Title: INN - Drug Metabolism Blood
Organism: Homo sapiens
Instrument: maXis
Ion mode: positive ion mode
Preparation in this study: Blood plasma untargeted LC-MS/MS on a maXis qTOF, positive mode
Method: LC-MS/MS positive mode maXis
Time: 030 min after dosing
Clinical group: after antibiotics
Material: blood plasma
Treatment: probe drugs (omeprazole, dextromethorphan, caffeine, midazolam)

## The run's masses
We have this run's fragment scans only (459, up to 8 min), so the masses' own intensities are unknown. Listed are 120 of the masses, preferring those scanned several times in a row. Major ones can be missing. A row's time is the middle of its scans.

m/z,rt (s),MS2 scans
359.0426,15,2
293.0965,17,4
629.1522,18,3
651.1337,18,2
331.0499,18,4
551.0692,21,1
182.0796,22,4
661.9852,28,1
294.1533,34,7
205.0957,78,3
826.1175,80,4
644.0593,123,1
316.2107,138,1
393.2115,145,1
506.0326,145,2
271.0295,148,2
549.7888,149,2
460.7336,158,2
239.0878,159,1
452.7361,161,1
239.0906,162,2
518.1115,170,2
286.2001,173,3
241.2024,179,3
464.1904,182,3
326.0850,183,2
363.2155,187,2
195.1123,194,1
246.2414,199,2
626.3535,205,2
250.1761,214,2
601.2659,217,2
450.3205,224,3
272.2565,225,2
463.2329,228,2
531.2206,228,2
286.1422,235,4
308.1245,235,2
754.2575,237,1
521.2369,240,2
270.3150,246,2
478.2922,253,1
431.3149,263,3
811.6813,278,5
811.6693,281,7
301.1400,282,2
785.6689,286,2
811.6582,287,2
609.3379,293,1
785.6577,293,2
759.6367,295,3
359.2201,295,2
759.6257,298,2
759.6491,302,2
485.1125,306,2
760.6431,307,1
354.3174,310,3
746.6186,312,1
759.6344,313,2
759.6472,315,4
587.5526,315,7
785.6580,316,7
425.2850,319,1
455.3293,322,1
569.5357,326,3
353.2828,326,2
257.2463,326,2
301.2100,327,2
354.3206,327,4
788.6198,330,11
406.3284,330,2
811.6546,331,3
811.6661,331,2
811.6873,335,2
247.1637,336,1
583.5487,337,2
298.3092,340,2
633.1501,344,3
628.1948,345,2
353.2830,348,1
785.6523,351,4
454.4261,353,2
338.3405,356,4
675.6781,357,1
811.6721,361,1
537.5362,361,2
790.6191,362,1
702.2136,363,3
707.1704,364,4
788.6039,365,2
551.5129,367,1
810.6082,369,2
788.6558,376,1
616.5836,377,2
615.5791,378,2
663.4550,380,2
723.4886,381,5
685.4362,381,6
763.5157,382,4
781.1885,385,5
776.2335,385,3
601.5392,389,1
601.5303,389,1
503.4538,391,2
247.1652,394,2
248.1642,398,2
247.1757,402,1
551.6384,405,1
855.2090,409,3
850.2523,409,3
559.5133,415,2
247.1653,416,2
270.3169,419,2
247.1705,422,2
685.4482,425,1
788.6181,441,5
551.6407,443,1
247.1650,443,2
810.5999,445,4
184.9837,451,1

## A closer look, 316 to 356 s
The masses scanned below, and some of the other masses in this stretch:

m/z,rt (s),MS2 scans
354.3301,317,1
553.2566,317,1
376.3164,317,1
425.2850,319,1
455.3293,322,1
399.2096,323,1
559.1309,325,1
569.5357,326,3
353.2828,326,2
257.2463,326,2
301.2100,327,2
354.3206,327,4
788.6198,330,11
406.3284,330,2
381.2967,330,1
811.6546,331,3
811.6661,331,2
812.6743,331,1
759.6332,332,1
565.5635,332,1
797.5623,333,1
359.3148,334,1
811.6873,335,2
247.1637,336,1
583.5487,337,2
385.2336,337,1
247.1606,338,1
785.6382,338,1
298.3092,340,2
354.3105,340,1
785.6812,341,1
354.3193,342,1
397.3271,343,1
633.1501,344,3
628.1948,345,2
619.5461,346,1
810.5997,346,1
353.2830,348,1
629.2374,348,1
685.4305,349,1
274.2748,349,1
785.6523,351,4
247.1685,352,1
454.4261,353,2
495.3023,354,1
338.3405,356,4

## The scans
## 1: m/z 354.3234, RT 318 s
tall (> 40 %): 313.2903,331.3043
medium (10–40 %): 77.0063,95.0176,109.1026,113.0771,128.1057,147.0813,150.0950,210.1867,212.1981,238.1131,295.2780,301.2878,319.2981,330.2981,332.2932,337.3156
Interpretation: Small ions: 109.1026 C8H13+.

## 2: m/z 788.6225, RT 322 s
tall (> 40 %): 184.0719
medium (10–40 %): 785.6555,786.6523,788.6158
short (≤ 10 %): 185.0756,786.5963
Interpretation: Likely formula C44H86NO8P ([M+H]+, ion C44H87NO8P+).
Fragment ions: 788.6158 C44H87NO8P+ (precursor); 184.0719 C5H15NO4P+

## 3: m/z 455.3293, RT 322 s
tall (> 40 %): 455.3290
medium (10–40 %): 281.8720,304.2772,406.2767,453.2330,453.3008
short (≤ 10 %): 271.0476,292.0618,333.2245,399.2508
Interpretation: Best ion formula, uncertain: C24H48NaO6+. Another ion of the same compound would help confirm this.

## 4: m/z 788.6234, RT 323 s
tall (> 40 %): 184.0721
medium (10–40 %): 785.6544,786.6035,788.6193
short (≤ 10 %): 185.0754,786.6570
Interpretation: Likely formula C44H86NO8P ([M+H]+, ion C44H87NO8P+).
Fragment ions: 788.6193 C44H87NO8P+ (precursor); 184.0721 C5H15NO4P+

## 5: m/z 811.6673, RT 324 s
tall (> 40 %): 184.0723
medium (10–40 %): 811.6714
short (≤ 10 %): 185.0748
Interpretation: Level 3: SM 42:3;O2 | C47H91N2O6P | [M+H]+. Sum composition; the individual chains are not resolved.
Fragment ions: 811.6714 C47H92N2O6P+ (precursor); 184.0723 C5H15NO4P+

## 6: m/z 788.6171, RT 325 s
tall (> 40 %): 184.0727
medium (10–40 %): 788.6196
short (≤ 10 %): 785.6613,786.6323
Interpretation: [M+H]+ of PC 36:1, C44H86NO8P (rule-based lipid annotation).
Fragment ions: 788.6196 C44H87NO8P+ (precursor); 184.0727 C5H15NO4P+

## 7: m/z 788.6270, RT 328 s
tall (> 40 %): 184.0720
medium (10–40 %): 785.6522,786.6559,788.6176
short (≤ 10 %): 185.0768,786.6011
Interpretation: Likely formula C44H86NO8P ([M+H]+, ion C44H87NO8P+). Likely class: Glycerophospholipids.
Fragment ions: 788.6176 C44H87NO8P+ (precursor); 184.0720 C5H15NO4P+

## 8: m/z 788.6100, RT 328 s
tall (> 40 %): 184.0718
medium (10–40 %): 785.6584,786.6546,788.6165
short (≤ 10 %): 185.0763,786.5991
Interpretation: Likely the lipid PC 36:1 (C44H86NO8P, [M+H]+).
Fragment ions: 788.6165 C44H87NO8P+ (precursor); 184.0718 C5H15NO4P+

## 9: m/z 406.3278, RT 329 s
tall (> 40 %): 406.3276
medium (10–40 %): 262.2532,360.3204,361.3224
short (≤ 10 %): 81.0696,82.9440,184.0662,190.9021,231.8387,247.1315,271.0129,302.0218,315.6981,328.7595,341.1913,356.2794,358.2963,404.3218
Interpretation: Best ion formula, uncertain: C25H44NO3+. A better scan would help confirm this.

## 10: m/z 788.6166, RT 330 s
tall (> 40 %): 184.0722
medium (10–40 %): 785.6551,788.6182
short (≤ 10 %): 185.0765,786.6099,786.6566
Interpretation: Fragments are those of a phosphatidylcholine. Mass fits PC 36:1, C44H86NO8P, as [M+H]+.
Fragment ions: 788.6182 C44H87NO8P+ (precursor); 184.0722 C5H15NO4P+

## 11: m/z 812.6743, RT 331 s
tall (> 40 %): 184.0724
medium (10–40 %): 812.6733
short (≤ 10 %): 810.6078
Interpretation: Lipid SM 42:3;O2 (C47H91N2O6P, [M+H]+); chains and positions are not fixed. What was isolated is the M+1 isotope of that ion.

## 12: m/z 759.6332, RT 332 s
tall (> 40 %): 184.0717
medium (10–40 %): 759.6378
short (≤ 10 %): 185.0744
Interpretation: Lipid SM 38:1;O2 (C43H87N2O6P, [M+H]+); chains and positions are not fixed. A better scan would help confirm this.
Fragment ions: 759.6378 C43H88N2O6P+ (precursor); 184.0717 C5H15NO4P+

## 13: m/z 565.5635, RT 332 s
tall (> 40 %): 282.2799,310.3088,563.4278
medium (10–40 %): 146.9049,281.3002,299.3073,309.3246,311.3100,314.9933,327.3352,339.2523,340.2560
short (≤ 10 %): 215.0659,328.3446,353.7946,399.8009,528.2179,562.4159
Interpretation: [M+H]+ of C36H72N2O2; a weak lead is N-[2-(hexadecanoylamino)ethyl]octadecanamide, CCCCCCCCCCCCCCCCCC(=O)NCCNC(=O)CCCCCCCCCCCCCCC or something close to it. A better scan would help confirm this.
Fragment ions: 327.3352 C20H43N2O+; 310.3088 C20H40NO+; 309.3246 C20H41N2+; 299.3073 C18H39N2O+; 282.2799 C18H36NO+

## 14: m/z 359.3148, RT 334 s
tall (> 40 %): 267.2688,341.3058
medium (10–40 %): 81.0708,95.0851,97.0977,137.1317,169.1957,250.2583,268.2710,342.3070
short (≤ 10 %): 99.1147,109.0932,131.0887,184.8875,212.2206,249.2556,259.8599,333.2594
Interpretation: A weak lead: MG 18:0, C21H42O4, [M+H]+.
Fragment ions: 341.3058 C21H41O3+; 267.2688 C18H35O+; 249.2556 C18H33+; 169.1957 C12H25+; 137.1317 C10H17+; 95.0851 C7H11+; 81.0708 C6H9+

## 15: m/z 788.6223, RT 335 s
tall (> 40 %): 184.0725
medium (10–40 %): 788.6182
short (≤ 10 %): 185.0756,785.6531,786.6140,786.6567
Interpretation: Likely formula C44H86NO8P ([M+H]+, ion C44H87NO8P+).
Fragment ions: 788.6182 C44H87NO8P+ (precursor); 184.0725 C5H15NO4P+

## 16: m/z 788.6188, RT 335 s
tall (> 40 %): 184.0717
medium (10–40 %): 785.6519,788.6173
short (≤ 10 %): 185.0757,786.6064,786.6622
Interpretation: PC 36:1, C44H86NO8P, [M+H]+; phosphatidylcholine by its class-specific fragments.
Fragment ions: 788.6173 C44H87NO8P+ (precursor); 184.0717 C5H15NO4P+

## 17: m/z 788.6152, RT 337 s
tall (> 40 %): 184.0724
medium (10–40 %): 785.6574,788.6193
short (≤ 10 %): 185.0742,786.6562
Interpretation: Level 3: PC 36:1 | C44H86NO8P | [M+H]+.
Fragment ions: 788.6193 C44H87NO8P+ (precursor); 184.0724 C5H15NO4P+

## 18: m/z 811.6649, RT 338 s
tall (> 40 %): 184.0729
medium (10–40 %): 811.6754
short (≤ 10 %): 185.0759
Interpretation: Level 3: SM 42:3;O2 | C47H91N2O6P | [M+H]+.
Fragment ions: 811.6754 C47H92N2O6P+ (precursor); 184.0729 C5H15NO4P+

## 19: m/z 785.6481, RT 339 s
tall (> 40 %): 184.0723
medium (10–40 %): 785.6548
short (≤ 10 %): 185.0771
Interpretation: Likely formula C45H89N2O6P ([M+H]+, ion C45H90N2O6P+). Likely class: Sphingolipids.
Fragment ions: 785.6548 C45H90N2O6P+ (precursor); 184.0723 C5H15NO4P+

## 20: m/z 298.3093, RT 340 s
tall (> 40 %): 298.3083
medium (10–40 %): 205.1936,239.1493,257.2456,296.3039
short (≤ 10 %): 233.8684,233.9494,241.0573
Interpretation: Best ion formula, uncertain: C19H40NO+. A better scan would help confirm this.

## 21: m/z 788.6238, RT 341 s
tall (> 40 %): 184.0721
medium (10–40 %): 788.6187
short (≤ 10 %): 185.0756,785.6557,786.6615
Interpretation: Likely formula C44H86NO8P ([M+H]+, ion C44H87NO8P+).
Fragment ions: 788.6187 C44H87NO8P+ (precursor); 184.0721 C5H15NO4P+

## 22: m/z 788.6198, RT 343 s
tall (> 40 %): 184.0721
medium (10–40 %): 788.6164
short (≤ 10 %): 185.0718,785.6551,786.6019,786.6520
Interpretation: Level 3: PC 36:1 | C44H86NO8P | [M+H]+.
Fragment ions: 788.6164 C44H87NO8P+ (precursor); 184.0721 C5H15NO4P+

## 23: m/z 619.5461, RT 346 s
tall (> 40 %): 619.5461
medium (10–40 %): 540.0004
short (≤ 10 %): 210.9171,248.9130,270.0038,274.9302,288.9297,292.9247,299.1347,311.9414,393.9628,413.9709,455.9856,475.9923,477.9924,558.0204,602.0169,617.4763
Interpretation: Likely inorganic or metal-containing ion. A better scan would help confirm this.

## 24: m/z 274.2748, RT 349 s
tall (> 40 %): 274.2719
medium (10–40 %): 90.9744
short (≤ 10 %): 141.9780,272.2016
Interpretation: Best ion formula, uncertain: C16H36NO2+.

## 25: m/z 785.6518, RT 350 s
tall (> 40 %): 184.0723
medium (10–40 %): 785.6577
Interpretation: [M+H]+ of SM 40:2;O2, C45H89N2O6P (rule-based lipid annotation).
Fragment ions: 785.6577 C45H90N2O6P+ (precursor); 184.0723 C5H15NO4P+

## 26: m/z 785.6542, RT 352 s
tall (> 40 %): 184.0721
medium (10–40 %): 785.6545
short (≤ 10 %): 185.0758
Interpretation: Fragments are those of a sphingomyelin. Mass fits SM 40:2;O2, C45H89N2O6P, as [M+H]+.
Fragment ions: 785.6545 C45H90N2O6P+ (precursor); 184.0721 C5H15NO4P+

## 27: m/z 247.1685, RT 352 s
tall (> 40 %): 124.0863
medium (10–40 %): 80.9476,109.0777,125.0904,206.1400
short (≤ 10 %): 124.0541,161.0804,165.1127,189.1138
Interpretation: Best ion formula, uncertain: C12H19N6+. A better scan would help confirm this.
Fragment ions: 206.1400 C10H16N5+; 189.1138 C10H13N4+; 165.1127 C8H13N4+; 161.0804 C8H9N4+; 124.0863 C6H10N3+; 109.0777 C6H9N2+

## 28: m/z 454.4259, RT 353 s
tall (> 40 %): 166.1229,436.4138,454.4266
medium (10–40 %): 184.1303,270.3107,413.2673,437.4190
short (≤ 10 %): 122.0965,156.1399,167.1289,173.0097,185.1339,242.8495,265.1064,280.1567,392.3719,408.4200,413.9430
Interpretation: Best ion formula, uncertain: C28H56NO3+.
Fragment ions: 454.4266 C28H56NO3+ (precursor); 436.4138 C28H54NO2+; 408.4200 C27H54NO+; 166.1229 C10H16NO+; 156.1399 C9H18NO+; 122.0965 C8H12N+

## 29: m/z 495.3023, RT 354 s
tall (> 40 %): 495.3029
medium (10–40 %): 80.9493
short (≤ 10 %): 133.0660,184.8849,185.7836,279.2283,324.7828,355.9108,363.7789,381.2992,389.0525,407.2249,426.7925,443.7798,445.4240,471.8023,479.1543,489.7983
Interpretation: The ion is C29H45NaO3P+. Another ion of the same compound would help confirm this.

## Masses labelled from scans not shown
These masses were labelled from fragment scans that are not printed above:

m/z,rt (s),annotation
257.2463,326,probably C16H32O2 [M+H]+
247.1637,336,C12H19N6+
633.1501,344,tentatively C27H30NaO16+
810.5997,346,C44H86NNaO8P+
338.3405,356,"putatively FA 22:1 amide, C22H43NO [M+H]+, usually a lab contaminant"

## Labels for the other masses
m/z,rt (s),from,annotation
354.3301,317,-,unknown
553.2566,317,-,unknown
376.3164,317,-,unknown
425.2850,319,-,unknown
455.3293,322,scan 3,tentatively C24H48NaO6+
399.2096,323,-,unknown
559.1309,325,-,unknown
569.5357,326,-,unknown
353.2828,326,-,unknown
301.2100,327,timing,probably [M+2Na-H]+ of the molecule that gives 257.2463 (C16H32O2)
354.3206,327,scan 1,unknown
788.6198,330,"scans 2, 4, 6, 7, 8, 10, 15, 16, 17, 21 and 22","PC 36:1, C44H86NO8P [M+H]+"
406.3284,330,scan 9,tentatively C25H44NO3+
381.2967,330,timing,probably [M+Na]+ of the molecule that gives 359.3148 (tentatively MG 18:0)
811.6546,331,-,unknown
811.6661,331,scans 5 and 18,"SM 42:3;O2, C47H91N2O6P [M+H]+"
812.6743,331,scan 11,perhaps an isotope peak of C47H92N2O6P+
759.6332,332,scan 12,"likely SM 38:1;O2, C43H87N2O6P [M+H]+"
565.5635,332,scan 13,"tentatively N-[2-(hexadecanoylamino)ethyl]octadecanamide or an isomer, C36H72N2O2 [M+H]+, usually a lab contaminant"
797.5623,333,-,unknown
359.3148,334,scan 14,"tentatively MG 18:0, C21H42O4 [M+H]+"
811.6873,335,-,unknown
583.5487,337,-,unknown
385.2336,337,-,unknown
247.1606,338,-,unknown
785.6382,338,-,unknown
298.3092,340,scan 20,tentatively C19H40NO+
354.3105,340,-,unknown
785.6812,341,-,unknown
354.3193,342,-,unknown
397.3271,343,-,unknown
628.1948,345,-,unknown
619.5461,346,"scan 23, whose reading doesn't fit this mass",unknown
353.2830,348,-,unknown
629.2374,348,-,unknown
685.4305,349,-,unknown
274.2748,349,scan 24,tentatively C16H36NO2+
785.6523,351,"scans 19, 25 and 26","SM 40:2;O2, C45H89N2O6P [M+H]+"
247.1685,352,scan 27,tentatively C12H19N6+
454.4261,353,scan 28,tentatively C28H56NO3+
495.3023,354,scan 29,probably C29H45NaO3P+

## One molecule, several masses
- At 326 s, 2 masses probably come from one molecule, C16H32O2: 257.2463 [M+H]+ and 301.2100 [M+2Na-H]+.
- At 334 s, 2 masses probably come from one molecule, tentatively MG 18:0 (C21H42O4): 359.3148 [M+H]+ and 381.2967 [M+Na]+.